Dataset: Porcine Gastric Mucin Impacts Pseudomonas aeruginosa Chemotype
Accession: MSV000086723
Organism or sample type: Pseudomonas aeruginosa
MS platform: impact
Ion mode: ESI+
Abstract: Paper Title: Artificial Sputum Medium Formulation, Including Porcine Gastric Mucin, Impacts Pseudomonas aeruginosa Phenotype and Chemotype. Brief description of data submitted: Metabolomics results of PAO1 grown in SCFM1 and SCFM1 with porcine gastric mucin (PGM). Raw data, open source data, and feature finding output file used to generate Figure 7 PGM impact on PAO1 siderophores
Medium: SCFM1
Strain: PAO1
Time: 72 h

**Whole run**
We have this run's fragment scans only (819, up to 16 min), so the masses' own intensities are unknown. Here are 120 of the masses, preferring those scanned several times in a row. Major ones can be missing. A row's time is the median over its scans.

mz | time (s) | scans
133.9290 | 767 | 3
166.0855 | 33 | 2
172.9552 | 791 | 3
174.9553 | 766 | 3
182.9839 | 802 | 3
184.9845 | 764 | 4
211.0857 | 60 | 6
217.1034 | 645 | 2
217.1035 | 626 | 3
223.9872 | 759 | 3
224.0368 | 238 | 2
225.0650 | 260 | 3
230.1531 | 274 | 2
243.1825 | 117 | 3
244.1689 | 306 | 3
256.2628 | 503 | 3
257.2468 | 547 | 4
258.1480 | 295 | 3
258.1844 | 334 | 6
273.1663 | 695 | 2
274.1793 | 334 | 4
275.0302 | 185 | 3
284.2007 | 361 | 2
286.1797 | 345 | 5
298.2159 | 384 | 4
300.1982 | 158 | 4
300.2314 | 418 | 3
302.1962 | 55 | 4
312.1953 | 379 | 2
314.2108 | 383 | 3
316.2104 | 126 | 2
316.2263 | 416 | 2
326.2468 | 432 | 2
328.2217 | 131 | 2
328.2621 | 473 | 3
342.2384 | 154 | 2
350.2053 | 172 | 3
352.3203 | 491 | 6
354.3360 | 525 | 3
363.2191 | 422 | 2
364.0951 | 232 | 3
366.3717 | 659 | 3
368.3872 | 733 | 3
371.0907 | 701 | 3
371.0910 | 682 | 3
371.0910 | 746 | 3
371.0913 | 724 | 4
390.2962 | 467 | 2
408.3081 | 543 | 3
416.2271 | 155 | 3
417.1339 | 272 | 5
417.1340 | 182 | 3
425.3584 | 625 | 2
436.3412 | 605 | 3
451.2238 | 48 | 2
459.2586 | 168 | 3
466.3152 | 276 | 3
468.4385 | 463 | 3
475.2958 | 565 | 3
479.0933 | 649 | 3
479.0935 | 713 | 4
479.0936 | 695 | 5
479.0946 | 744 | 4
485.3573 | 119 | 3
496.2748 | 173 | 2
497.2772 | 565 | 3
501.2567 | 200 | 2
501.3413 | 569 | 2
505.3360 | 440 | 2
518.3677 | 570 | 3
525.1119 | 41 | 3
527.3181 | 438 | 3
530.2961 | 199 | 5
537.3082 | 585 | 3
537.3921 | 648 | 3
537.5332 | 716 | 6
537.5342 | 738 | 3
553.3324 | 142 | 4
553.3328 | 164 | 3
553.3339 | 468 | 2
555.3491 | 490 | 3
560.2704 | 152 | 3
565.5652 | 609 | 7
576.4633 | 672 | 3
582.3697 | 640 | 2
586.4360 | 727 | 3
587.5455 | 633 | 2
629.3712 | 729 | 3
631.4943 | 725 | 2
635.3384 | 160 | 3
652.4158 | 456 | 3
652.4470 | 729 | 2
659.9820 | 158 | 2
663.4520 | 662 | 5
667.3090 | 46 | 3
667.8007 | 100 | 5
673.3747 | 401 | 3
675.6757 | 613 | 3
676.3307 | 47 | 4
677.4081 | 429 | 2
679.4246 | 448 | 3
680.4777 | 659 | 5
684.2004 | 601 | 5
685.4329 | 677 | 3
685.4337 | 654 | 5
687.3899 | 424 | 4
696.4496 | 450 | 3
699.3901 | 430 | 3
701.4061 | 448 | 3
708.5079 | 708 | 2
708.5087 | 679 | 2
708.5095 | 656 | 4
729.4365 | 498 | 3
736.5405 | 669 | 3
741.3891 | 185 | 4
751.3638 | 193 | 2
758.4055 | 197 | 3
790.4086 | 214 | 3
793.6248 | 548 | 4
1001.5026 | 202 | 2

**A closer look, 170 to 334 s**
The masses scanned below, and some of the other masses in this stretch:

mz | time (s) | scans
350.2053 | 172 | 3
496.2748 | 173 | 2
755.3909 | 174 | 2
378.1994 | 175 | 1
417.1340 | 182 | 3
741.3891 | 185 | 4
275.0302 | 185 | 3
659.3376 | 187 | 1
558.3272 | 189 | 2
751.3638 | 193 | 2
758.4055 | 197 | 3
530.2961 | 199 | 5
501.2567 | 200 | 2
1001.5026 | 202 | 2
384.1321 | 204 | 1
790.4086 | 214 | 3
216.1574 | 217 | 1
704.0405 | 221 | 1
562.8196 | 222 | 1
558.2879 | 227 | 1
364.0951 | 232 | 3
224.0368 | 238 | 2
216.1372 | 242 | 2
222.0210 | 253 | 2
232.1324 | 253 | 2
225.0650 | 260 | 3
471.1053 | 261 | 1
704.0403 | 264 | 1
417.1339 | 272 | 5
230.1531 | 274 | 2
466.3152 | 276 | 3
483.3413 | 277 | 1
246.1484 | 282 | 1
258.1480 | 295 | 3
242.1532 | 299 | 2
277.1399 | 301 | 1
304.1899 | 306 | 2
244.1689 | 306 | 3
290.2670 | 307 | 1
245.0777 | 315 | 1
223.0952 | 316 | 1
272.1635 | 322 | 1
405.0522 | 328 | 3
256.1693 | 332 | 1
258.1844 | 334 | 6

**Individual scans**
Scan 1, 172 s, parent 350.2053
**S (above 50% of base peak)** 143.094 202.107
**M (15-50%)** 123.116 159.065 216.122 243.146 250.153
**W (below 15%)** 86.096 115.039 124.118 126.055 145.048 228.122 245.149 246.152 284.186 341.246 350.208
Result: Small ions: 126.055 C6H8NO2+, 123.116 C9H15+, 86.096 C5H12N+.

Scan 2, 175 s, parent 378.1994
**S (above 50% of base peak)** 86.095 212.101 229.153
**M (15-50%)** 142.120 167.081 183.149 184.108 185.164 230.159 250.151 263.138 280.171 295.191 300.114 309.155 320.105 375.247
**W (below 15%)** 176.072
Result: Small ions: 167.081 C8H11N2O2+, 86.095 C5H12N+. Possible markers: 86.095 (leucine or isoleucine immonium).

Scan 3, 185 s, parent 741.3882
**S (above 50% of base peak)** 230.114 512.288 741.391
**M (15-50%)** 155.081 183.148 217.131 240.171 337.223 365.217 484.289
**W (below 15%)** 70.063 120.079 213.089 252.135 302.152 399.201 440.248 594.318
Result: Tentatively CCC(C)C(NC(=O)C1CCCN1C(=O)CNC(=O)C1CCCN1C(=O)C(N)Cc1ccccc1)C(=O)N1CCCC1C(=O)NC(CC(N)=O)C(=O)O or a related isomer (C36H52N8O9, [M+H]+).
Peak assignments:
- m/z 120.079 C8H10N+
- m/z 155.081 C7H11N2O2+
- m/z 183.148 C10H19N2O+
- m/z 213.089 C14H13O2+
- m/z 217.131 C11H15N5+•
- m/z 230.114 C10H12N7+
- m/z 302.152 C21H20NO+
- m/z 337.223 C17H29N4O3+
- m/z 440.248 C20H34N5O6+
- m/z 512.288 C32H38N3O3+
- m/z 594.318 C34H40N7O3+
- m/z 741.391 C36H53N8O9+ (precursor)

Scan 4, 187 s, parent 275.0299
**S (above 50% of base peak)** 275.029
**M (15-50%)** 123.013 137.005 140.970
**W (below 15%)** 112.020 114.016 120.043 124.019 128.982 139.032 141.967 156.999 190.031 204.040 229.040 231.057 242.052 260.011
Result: Best ion formula, uncertain: C13H11N2OS2+.
Chance of each structure for C13H10N2OS2 [M+H]+:
- 4-[(4-thiophen-2-yl-1,3-thiazol-2-yl)amino]phenol, Oc1ccc(Nc2nc(-c3cccs3)cs2)cc1: 0.20
- 3-[(4-thiophen-2-yl-1,3-thiazol-2-yl)amino]phenol, Oc1cccc(Nc2nc(-c3cccs3)cs2)c1: 0.07
- 2-[4-(2-methyl-1,3-thiazol-4-yl)-1,3-thiazol-2-yl]phenol, Cc1nc(-c2csc(-c3ccccc3O)n2)cs1: 0.06
- not listed: 0.67
Peak assignments:
- m/z 112.020 C5H6NS+
- m/z 120.043 C7H6NO+
- m/z 123.013 C6H5NS+•
- m/z 128.982 C5H5S2+
- m/z 137.005 C7H5OS+
- m/z 139.032 C6H7N2S+
- m/z 140.970 C5H3NS2+•
- m/z 190.031 C10H8NOS+
- m/z 231.057 C12H11N2OS+
- m/z 275.029 C13H11N2OS2+ (precursor)

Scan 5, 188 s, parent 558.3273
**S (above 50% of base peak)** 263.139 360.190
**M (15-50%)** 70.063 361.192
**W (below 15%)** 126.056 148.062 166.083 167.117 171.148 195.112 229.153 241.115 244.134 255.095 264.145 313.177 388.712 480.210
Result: [M+H]+ of C29H43N5O6; probably CC(C)C(N)C(=O)NC(C(=O)N1CCCC1C(=O)N1CCCC1C(=O)NC(Cc1ccccc1)C(=O)O)C(C)C or a near isomer. Class: Polypeptides.
Peak assignments:
- m/z 167.117 C9H15N2O+
- m/z 171.148 C9H19N2O+
- m/z 195.112 C10H15N2O2+
- m/z 229.153 C11H21N2O3+
- m/z 263.139 C14H19N2O3+
- m/z 360.190 C19H26N3O4+

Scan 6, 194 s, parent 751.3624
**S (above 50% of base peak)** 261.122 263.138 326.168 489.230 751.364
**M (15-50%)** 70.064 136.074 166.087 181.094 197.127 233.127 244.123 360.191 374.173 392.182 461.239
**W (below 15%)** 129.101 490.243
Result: [M+H]+ of C38H50N6O10; probably CC(C)C(NC(=O)C1CCCN1C(=O)C(N)Cc1ccc(O)cc1)C(=O)NC(CCC(=O)O)C(=O)N1CCCC1C(=O)NC(Cc1ccccc1)C(=O)O or a near isomer. Class: Carboxylic acids and derivatives.
Peak assignments:
- m/z 129.101 C6H13N2O+
- m/z 136.074 C6H8N4+•
- m/z 197.127 C10H17N2O2+
- m/z 233.127 C13H17N2O2+
- m/z 244.123 C5H18N5O6+
- m/z 261.122 C14H17N2O3+
- m/z 263.138 C14H19N2O3+
- m/z 360.191 C19H26N3O4+
- m/z 374.173 C24H24NO3+
- m/z 751.364 C38H51N6O10+ (precursor)

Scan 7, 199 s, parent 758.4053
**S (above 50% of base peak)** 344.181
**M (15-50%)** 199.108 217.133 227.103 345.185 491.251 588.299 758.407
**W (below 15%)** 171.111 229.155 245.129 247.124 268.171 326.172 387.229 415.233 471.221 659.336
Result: Ion C37H56N7O10+, likely [M+H]+ of C37H55N7O10; structure open.
Chance of each structure for C37H55N7O10 [M+H]+:
- CC(NC(=O)C(N)C(C)C)C(=O)N1CCCC1C(=O)NC(Cc1ccccc1)C(=O)N1CCCC1C(=O)NC(CCC(=O)O)C(=O)NC(C(=O)O)C(C)C (in silico): 0.22
- not listed: 0.78
Peak assignments:
- m/z 199.108 C9H15N2O3+
- m/z 217.133 C13H17N2O+
- m/z 229.155 C11H21N2O3+
- m/z 245.129 C14H17N2O2+
- m/z 268.171 C7H22N7O4+
- m/z 326.172 C16H20N7O+
- m/z 491.251 C29H35N2O5+
- m/z 659.336 C32H47N6O9+
- m/z 758.407 C37H56N7O10+ (precursor)

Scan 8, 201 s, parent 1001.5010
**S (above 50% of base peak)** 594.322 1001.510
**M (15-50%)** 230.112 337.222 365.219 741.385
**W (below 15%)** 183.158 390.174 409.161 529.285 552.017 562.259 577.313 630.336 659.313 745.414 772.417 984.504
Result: Best ion formula, uncertain: C50H69N10O12+. A better scan would help confirm this.
Chance of each structure for C50H68N10O12 [M+H]+:
- CCC(C)C(NC(=O)C1CCCN1C(=O)CNC(=O)C1CCCN1C(=O)C(Cc1ccccc1)NC(=O)C1CCCN1C(=O)C(N)Cc1ccc(O)cc1)C(=O)N1CCCC1C(=O)NC(CC(N)=O)C(=O)O: 0.17
- not listed: 0.83
Peak assignments:
- m/z 230.112 C9H16N3O4+
- m/z 984.504 C50H68N10O11+•
- m/z 1001.510 C50H69N10O12+ (precursor)

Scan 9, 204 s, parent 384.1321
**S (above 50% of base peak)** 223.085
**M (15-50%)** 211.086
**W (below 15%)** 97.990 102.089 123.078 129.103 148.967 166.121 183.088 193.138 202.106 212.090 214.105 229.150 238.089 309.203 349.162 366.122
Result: Precursor loses H2O to 366.122.

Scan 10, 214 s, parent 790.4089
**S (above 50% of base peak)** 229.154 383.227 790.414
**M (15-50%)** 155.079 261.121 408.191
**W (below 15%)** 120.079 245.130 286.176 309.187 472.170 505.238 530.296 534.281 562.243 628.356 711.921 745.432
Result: Ion C41H56N7O9+, likely [M+H]+ of C41H55N7O9; structure open.
Chance of each structure for C41H55N7O9 [M+H]+:
- CCC(C)C(NC(=O)C1CCCN1C(=O)CNC(=O)C1CCCN1C(=O)C(Cc1ccccc1)NC(=O)C1CCCN1C(=O)C(N)Cc1ccc(O)cc1)C(=O)O: 0.48
- CCC(C)C(NC(=O)C1CCCN1C(=O)C(Cc1ccccc1)NC(=O)C1CCCN1C(=O)CNC(=O)C1CCCN1C(=O)C(N)Cc1ccc(O)cc1)C(=O)O: 0.04
- not listed: 0.48
Peak assignments:
- m/z 120.079 C8H10N+
- m/z 155.079 C5H9N5O+•
- m/z 229.154 C11H21N2O3+
- m/z 245.130 C19H17+
- m/z 309.187 C10H25N6O5+
- m/z 530.296 C27H40N5O6+
- m/z 562.243 C32H36NO8+
- m/z 790.414 C41H56N7O9+ (precursor)

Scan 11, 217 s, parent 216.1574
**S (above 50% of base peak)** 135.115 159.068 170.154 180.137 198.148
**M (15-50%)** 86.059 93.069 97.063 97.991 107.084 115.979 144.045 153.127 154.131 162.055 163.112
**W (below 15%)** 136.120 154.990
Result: Precursor loses 2 H2O to 180.137. Small ions: 153.127 C10H17O+, 86.059 C4H8NO+.

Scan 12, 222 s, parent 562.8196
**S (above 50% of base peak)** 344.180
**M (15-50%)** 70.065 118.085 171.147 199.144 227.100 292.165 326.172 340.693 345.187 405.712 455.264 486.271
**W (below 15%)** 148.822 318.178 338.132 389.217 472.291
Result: Small ions: 118.085 C5H12NO2+, 70.065 C4H8N+. Possible markers: 70.065 (proline immonium).

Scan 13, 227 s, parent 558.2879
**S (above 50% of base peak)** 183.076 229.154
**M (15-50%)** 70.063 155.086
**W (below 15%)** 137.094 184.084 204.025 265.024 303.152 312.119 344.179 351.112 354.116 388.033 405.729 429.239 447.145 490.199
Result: Ion C28H40N5O7+, likely [M+H]+ of C28H39N5O7; structure open. A better scan would help confirm this.
Peak assignments:
- m/z 183.076 C8H11N2O3+
- m/z 204.025 C5H6N3O6+
- m/z 229.154 C11H21N2O3+
- m/z 303.152 C11H21N5O5+•
- m/z 344.179 C15H26N3O6+

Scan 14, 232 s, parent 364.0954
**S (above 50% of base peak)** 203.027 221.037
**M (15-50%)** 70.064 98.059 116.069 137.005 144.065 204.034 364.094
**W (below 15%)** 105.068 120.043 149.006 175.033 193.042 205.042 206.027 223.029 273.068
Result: Best ion formula, uncertain: C16H18N3O5S+.
Peak assignments:
- m/z 70.064 C4H8N+
- m/z 98.059 C5H8NO+
- m/z 120.043 C7H6NO+
- m/z 137.005 C7H5OS+
- m/z 144.065 C6H10NO3+
- m/z 193.042 C9H9N2OS+
- m/z 203.027 C10H7N2OS+
- m/z 204.034 C10H8N2OS+•
- m/z 205.042 C10H9N2OS+
- m/z 206.027 C10H8NO2S+
- m/z 221.037 C10H9N2O2S+
- m/z 273.068 C14H13N2O2S+
- m/z 364.094 C16H18N3O5S+ (precursor)

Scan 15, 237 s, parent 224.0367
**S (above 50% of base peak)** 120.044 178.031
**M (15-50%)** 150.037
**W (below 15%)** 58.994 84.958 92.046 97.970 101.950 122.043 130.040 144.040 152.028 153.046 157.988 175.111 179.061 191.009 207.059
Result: [M+H]+ of C10H9NO3S; best candidate, uncertain: Dihydroaeruginoic acid, O=C(O)C1CSC(c2ccccc2O)=N1. Class: Carboxylic acids and derivatives.
Chance of each structure for C10H9NO3S [M+H]+:
- Dihydroaeruginoic acid, O=C(O)C1CSC(c2ccccc2O)=N1: 0.70
- O=C(O)C1CN=C(c2ccc(O)cc2)S1: 0.03
- O=C(O)C1CN=C(c2ccccc2O)S1: 0.03
- not listed: 0.24
Peak assignments:
- m/z 58.994 C2H3S+
- m/z 120.044 C7H6NO+
- m/z 150.037 C8H8NS+
- m/z 178.031 C9H8NOS+

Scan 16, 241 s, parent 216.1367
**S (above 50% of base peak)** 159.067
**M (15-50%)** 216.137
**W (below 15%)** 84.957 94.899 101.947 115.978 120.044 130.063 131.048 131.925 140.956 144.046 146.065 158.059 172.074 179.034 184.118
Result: [M+H]+ of C14H17NO; best candidate, uncertain: Pseudane V, CCCCCc1cc(=O)c2ccccc2[nH]1. Class: Quinolines and derivatives.
Chance of each structure for C14H17NO [M+H]+:
- Pseudane V, CCCCCc1cc(=O)c2ccccc2[nH]1: 0.53
- 2-isopentylquinoline-4-one, CC(C)CCc1cc(=O)c2ccccc2[nH]1: 0.10
- not listed: 0.37
Peak assignments:
- m/z 120.044 C7H6NO+
- m/z 158.059 C10H8NO+
- m/z 159.067 C10H9NO+•
- m/z 172.074 C11H10NO+
- m/z 216.137 C14H18NO+ (precursor)

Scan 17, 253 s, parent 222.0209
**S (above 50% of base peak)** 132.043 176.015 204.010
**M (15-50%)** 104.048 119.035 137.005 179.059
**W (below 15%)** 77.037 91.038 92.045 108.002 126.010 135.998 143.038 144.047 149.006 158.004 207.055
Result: Ion formula C10H8NO3S+; adduct and structure open. A better scan would help confirm this.

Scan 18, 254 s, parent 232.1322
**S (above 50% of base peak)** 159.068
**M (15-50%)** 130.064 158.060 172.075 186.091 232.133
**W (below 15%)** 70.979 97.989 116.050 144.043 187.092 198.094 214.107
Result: [M+H]+ of C14H17NO2; best candidate, uncertain: 1-hydroxy-2-pentylquinolin-4-one, CCCCCc1cc(=O)c2ccccc2n1O. Class: Quinolines and derivatives.
Chance of each structure for C14H17NO2 [M+H]+:
- 1-hydroxy-2-pentylquinolin-4-one, CCCCCc1cc(=O)c2ccccc2n1O: 0.56
- not listed: 0.44
Peak assignments:
- m/z 116.050 C8H6N+
- m/z 130.064 C9H8N+
- m/z 144.043 C9H6NO+
- m/z 158.060 C10H8NO+
- m/z 159.068 C10H9NO+•
- m/z 172.075 C11H10NO+
- m/z 186.091 C12H12NO+
- m/z 232.133 C14H18NO2+ (precursor)

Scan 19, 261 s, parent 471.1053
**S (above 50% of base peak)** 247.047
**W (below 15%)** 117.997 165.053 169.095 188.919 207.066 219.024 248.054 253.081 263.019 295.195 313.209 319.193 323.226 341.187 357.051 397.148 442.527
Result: Likely phenazine-1-carboxylic acid, O=C(O)c1cccc2nc3ccccc3nc12 (C13H8N2O2, [2M+Na]+). Class: Diazanaphthalenes. Another ion of the same compound would help confirm this.
Peak assignments:
- m/z 207.066 C12H7N4+
- m/z 247.047 C13H8N2NaO2+

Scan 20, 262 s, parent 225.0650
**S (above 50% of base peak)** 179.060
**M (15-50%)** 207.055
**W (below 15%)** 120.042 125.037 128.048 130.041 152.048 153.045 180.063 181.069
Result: Elutes with scan 19, and the two masses fit one molecule, C13H8N2O2, as [2M+Na]+ there and [M+H]+ here. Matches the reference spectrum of phenazine-1-carboxylic acid. Formula C13H8N2O2, ion [M+H]+, structure O=C(O)c1cccc2nc3ccccc3nc12.
Peak assignments:
- m/z 152.048 C11H6N+
- m/z 179.060 C12H7N2+
- m/z 207.055 C13H7N2O+

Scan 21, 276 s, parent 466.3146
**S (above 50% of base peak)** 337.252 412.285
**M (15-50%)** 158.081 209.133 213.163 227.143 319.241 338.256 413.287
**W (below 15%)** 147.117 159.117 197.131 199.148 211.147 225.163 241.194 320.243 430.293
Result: C26H43NO6, [M+H]+: glycocholic acid or an isomer (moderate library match). C1CC2(C)C(CC1O)CC(O)C1C2CC(O)C2(C)C(C(C)CCC(=O)NCC(=O)O)CCC12 Alternative with the same formula: glycohyocholic acid (CC(CCC(=O)NCC(=O)O)C1CCC2C3C(O)C(O)C4CC(O)CCC4(C)C3CCC12C). (Lipids and lipid-like molecules / Steroids and steroid derivatives).
Peak assignments:
- m/z 147.117 C11H15+
- m/z 158.081 C7H12NO3+
- m/z 159.117 C12H15+
- m/z 197.131 C15H17+
- m/z 199.148 C15H19+
- m/z 209.133 C16H17+
- m/z 211.147 C16H19+
- m/z 213.163 C16H21+
- m/z 225.163 C17H21+
- m/z 227.143 C16H19O+
- m/z 241.194 C18H25+
- m/z 319.241 C24H31+
- m/z 337.252 C24H33O+
- m/z 412.285 C26H38NO3+
- m/z 430.293 C26H40NO4+

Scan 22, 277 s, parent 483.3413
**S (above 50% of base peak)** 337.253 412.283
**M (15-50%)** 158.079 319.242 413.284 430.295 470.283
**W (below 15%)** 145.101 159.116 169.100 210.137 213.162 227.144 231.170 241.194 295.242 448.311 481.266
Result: Comes out with scan 21, and the two masses fit one molecule, C26H43NO6, as [M+H]+ there and [M+NH4]+ here. The ion is then C26H47N2O6+.
Chance of each structure for C26H43NO6 [M+NH4]+:
- CC(CCC(=O)O)C1CCC2C3C(O)CC4CC(OC(=O)CN)CCC4(C)C3CC(O)C12C: 0.04
- glycohyocholic acid, CC(CCC(=O)NCC(=O)O)C1CCC2C3C(O)C(O)C4CC(O)CCC4(C)C3CCC12C: 0.04
- CC(CCC(=O)NCC(=O)O)C1CCC2C3CC(O)C4CC(O)CCC4(C)C3CC(O)C12C: 0.04
- CC(CCC(=O)NCC(=O)O)C1CCC2C3CC(O)C4C(O)CCCC4(C)C3CC(O)C12C: 0.03
- CC(CCC(=O)NCC(=O)O)C1CCC2C3(O)CCC4CC(O)CCC4(C)C3CC(O)C12C: 0.03
- not listed: 0.82
Peak assignments:
- m/z 145.101 C11H13+
- m/z 159.116 C12H15+
- m/z 169.100 C13H13+
- m/z 213.162 C16H21+
- m/z 231.170 C11H23N2O3+
- m/z 241.194 C18H25+
- m/z 319.242 C24H31+
- m/z 337.253 C24H33O+
- m/z 412.283 C26H38NO3+
- m/z 430.295 C26H40NO4+

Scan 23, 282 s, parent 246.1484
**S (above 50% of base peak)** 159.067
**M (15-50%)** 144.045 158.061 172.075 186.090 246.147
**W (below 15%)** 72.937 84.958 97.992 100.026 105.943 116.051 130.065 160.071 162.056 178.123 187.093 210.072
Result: Candidate ion formulas, none certain: C15H20NO2+, score 0.81. Top candidate: [M+H]+ of C15H19NO2. Under C15H20NO2+: assigned product ions: 186.090 C12H12NO+, 172.075 C11H10NO+, 130.065 C9H8N+.

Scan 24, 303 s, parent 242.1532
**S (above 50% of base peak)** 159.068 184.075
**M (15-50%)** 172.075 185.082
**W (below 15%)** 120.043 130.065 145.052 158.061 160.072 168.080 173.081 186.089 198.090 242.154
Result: Candidate ion formulas, none certain: C16H20NO+, score 0.96. Top candidate: [M+H]+ of C16H19NO. Under C16H20NO+: assigned product ions: 184.075 C12H10NO+, 172.075 C11H10NO+, 168.080 C12H10N+, 130.065 C9H8N+.

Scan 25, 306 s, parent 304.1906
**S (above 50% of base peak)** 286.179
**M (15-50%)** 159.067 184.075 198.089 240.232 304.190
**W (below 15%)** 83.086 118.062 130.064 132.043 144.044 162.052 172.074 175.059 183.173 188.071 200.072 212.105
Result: Candidate ion formulas, none certain: C18H26NO3+, score 0.89. Top candidate: [M+H]+ of C18H25NO3. Under C18H26NO3+: fragments: 286.179 C18H24NO2+, 183.173 C12H23O+, 144.044 C9H6NO+, 83.086 C6H11+. Precursor loses H2O to 286.179.

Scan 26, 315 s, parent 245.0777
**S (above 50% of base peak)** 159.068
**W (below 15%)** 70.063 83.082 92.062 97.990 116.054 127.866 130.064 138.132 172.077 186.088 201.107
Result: Ion formula C12H14NaO4+; adduct and structure open. Another ion of the same compound would help confirm this. Some main peaks are unassigned, so the spectrum may be mixed.

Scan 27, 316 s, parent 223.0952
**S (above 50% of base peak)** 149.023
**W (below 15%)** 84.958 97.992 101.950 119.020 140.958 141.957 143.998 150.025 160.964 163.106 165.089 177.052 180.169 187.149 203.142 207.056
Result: Ion C12H15O4+, likely [M+H]+ of C12H14O4; structure open.
Chance of each structure for C12H14O4 [M+H]+:
- Diethyl phthalate, CCOC(=O)c1ccccc1C(=O)OCC: 0.39
- Monobutyl phthalate, CCCCOC(=O)c1ccccc1C(=O)O: 0.09
- not listed: 0.52
Peak assignments:
- m/z 149.023 C8H5O3+

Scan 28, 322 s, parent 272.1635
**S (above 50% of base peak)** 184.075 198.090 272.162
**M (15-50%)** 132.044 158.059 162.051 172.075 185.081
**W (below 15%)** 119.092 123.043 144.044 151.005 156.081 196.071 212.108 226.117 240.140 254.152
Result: Candidate ion formulas, none certain: C17H22NO2+, score 0.94. Top candidate: [M+H]+ of C17H21NO2. Under C17H22NO2+: peaks explained: 254.152 C17H20NO+, 198.090 C13H12NO+, 184.075 C12H10NO+, 172.075 C11H10NO+, 158.059 C10H8NO+, 144.044 C9H6NO+, 132.044 C8H6NO+.

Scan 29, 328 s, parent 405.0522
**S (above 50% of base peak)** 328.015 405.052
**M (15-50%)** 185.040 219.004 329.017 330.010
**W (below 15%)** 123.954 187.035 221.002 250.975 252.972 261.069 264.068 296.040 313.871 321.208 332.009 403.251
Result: Ion C24H18ClS2+, likely [M]+ of C24H18ClS2; structure open.

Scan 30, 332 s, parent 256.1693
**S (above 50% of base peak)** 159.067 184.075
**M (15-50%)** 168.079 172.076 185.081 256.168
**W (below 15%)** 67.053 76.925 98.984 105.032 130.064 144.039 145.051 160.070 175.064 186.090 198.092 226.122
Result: Candidate ion formulas, none certain: C17H22NO+, score 0.91. Top candidate: [M+H]+ of C17H21NO. Under C17H22NO+: peaks explained: 198.092 C13H12NO+, 184.075 C12H10NO+, 172.076 C11H10NO+, 130.064 C9H8N+.

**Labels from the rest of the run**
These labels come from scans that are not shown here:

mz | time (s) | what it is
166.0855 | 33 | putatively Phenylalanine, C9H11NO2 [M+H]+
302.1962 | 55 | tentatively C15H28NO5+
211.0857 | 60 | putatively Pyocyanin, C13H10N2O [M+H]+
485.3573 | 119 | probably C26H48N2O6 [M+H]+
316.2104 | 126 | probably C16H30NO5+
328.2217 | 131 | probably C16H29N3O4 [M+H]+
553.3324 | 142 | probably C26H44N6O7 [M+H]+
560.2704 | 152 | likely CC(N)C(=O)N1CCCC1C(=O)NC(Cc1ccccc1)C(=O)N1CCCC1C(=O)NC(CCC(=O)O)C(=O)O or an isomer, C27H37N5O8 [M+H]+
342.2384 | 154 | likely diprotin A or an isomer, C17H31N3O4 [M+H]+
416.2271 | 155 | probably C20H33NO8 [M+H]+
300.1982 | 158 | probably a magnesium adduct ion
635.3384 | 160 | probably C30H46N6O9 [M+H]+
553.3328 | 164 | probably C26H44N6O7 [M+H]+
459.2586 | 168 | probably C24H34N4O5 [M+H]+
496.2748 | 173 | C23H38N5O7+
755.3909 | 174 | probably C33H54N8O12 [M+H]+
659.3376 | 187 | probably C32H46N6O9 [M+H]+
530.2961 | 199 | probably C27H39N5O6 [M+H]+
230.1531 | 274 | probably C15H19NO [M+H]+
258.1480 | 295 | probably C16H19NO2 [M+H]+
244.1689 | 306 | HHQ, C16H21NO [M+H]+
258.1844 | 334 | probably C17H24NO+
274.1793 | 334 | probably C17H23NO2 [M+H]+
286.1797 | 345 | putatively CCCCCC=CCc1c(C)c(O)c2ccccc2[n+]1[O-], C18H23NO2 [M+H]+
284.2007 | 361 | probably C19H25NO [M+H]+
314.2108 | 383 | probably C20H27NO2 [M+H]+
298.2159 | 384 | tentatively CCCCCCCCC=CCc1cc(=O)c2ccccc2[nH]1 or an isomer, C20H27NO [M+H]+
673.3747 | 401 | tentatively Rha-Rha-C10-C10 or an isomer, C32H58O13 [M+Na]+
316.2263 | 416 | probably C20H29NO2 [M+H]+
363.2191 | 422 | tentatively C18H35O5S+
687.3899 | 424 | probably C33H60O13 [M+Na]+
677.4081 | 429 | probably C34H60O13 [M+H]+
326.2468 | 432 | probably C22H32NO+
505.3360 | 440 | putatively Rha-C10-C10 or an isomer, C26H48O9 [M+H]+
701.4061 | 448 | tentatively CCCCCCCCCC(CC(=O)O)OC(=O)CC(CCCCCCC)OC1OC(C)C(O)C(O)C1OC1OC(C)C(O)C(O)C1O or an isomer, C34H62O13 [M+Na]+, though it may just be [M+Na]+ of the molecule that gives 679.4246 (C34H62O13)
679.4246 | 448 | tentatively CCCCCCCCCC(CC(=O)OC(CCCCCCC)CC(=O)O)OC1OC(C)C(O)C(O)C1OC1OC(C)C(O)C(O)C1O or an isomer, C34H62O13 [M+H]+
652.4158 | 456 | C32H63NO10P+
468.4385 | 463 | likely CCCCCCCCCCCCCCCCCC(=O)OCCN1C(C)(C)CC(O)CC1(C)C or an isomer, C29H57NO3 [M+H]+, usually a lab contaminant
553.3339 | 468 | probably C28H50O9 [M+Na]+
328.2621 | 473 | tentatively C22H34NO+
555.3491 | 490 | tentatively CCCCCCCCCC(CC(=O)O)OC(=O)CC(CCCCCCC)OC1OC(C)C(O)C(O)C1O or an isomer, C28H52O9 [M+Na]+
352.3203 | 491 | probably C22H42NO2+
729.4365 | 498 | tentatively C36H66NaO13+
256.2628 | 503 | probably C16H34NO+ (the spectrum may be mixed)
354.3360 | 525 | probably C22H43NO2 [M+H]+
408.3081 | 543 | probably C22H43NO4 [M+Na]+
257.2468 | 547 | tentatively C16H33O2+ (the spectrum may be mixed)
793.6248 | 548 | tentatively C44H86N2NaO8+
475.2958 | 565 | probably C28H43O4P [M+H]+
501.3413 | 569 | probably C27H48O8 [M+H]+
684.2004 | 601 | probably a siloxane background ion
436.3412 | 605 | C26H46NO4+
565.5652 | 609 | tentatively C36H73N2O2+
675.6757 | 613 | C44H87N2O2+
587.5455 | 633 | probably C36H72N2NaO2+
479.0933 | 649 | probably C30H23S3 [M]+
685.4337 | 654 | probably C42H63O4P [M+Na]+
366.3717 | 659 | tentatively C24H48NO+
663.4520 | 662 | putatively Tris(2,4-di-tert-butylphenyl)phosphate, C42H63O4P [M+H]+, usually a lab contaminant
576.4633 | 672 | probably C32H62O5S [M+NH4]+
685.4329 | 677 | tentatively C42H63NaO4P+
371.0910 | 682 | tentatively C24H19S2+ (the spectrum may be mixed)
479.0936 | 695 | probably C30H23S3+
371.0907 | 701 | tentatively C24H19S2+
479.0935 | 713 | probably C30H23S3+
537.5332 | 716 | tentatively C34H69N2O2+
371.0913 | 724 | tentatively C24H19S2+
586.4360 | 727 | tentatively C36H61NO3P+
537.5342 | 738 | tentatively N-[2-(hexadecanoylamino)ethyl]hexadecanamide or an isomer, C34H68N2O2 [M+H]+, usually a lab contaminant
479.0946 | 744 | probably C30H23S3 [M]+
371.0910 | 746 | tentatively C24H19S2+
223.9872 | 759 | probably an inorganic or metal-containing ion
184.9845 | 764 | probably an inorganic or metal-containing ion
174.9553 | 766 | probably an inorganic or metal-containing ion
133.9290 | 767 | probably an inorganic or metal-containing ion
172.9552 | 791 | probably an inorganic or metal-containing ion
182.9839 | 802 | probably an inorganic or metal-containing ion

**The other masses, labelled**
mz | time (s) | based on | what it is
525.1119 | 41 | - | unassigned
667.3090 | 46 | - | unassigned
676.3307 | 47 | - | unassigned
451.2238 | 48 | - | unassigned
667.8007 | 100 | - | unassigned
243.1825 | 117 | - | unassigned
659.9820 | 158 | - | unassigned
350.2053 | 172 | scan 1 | unassigned
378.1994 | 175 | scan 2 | unassigned
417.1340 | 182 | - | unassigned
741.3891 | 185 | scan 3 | tentatively CCC(C)C(NC(=O)C1CCCN1C(=O)CNC(=O)C1CCCN1C(=O)C(N)Cc1ccccc1)C(=O)N1CCCC1C(=O)NC(CC(N)=O)C(=O)O or an isomer, C36H52N8O9 [M+H]+
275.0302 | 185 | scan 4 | tentatively C13H11N2OS2+
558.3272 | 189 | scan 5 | likely CC(C)C(N)C(=O)NC(C(=O)N1CCCC1C(=O)N1CCCC1C(=O)NC(Cc1ccccc1)C(=O)O)C(C)C or an isomer, C29H43N5O6 [M+H]+
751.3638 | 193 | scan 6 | likely CC(C)C(NC(=O)C1CCCN1C(=O)C(N)Cc1ccc(O)cc1)C(=O)NC(CCC(=O)O)C(=O)N1CCCC1C(=O)NC(Cc1ccccc1)C(=O)O or an isomer, C38H50N6O10 [M+H]+
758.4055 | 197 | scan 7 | probably C37H55N7O10 [M+H]+
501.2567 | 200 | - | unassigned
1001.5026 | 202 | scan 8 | tentatively C50H69N10O12+
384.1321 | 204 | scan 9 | unassigned
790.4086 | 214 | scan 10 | probably C41H55N7O9 [M+H]+
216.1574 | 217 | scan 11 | unassigned
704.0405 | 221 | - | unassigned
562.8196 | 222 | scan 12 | unassigned
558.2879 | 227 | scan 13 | probably C28H39N5O7 [M+H]+
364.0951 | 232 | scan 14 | tentatively C16H18N3O5S+
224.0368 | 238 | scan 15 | tentatively Dihydroaeruginoic acid, C10H9NO3S [M+H]+
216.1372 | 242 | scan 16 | tentatively Pseudane V, C14H17NO [M+H]+
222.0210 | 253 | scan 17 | probably C10H8NO3S+
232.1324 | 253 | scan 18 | tentatively 1-hydroxy-2-pentylquinolin-4-one, C14H17NO2 [M+H]+
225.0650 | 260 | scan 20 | putatively phenazine-1-carboxylic acid, C13H8N2O2 [M+H]+
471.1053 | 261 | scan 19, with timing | probably [2M+Na]+ of the molecule that gives 225.0650 (putatively phenazine-1-carboxylic acid)
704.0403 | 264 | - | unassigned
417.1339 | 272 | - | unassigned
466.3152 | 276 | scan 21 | tentatively glycocholic acid or an isomer, C26H43NO6 [M+H]+
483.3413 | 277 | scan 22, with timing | probably [M+NH4]+ of the molecule that gives 466.3152 (tentatively glycocholic acid or an isomer)
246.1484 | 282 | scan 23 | unassigned
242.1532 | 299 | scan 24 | unassigned
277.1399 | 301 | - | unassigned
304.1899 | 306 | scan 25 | unassigned
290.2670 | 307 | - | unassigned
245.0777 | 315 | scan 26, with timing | probably [M+Na]+ of the molecule that gives 223.0952 (C12H14O4)
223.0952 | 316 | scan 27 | probably C12H14O4 [M+H]+
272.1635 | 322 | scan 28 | unassigned
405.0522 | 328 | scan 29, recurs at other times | probably C24H18ClS2 [M]+ (perhaps background, or a peak's tail)
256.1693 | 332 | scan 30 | unassigned
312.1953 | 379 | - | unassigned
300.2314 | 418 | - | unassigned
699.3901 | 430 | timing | probably [M+Na]+ of the molecule that gives 677.4081 (C34H60O13)
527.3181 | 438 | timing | probably [M+Na]+ of the molecule that gives 505.3360 (putatively Rha-C10-C10 or an isomer)
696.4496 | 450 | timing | probably [M+NH4]+ of the molecule that gives 679.4246 (C34H62O13)
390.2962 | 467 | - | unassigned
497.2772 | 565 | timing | probably [M+Na]+ of the molecule that gives 475.2958 (C28H43O4P)
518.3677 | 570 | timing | probably [M+NH4]+ of the molecule that gives 501.3413 (C27H48O8)
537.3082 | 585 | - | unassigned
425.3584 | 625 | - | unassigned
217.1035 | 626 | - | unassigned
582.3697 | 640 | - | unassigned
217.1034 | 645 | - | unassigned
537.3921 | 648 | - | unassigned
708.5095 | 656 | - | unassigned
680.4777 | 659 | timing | probably [M+NH4]+ of the molecule that gives 663.4520 (putatively Tris(2,4-di-tert-butylphenyl)phosphate), usually a lab contaminant
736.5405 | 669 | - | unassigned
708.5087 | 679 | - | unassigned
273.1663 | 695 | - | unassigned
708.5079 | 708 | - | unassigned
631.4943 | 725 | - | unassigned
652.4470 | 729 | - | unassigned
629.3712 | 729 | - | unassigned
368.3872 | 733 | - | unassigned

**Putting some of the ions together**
- At 260 s, 2 masses probably come from one molecule, putatively phenazine-1-carboxylic acid (C13H8N2O2): 225.0650 [M+H]+ and 471.1053 [2M+Na]+.
- At 276 s, 2 masses probably come from one molecule, tentatively glycocholic acid or an isomer (C26H43NO6): 466.3152 [M+H]+ and 483.3413 [M+NH4]+.
- At 316 s, 2 masses probably come from one molecule, C12H14O4: 223.0952 [M+H]+ and 245.0777 [M+Na]+.
- At 429 s, 2 masses probably come from one molecule, C34H60O13: 677.4081 [M+H]+ and 699.3901 [M+Na]+.
- At 440 s, 2 masses probably come from one molecule, putatively Rha-C10-C10 or an isomer (C26H48O9): 505.3360 [M+H]+ and 527.3181 [M+Na]+.
- At 448 s, 2 masses probably come from one molecule, tentatively CCCCCCCCCC(CC(=O)OC(CCCCCCC)CC(=O)O)OC1OC(C)C(O)C(O)C1OC1OC(C)C(O)C(O)C1O or an isomer (C34H62O13): 679.4246 [M+H]+ and 696.4496 [M+NH4]+.
- At 565 s, 2 masses probably come from one molecule, C28H43O4P: 475.2958 [M+H]+ and 497.2772 [M+Na]+.
- At 569 s, 2 masses probably come from one molecule, C27H48O8: 501.3413 [M+H]+ and 518.3677 [M+NH4]+.
- At 662 s, 2 masses probably come from one molecule, putatively Tris(2,4-di-tert-butylphenyl)phosphate (C42H63O4P), usually a lab contaminant: 663.4520 [M+H]+ and 680.4777 [M+NH4]+.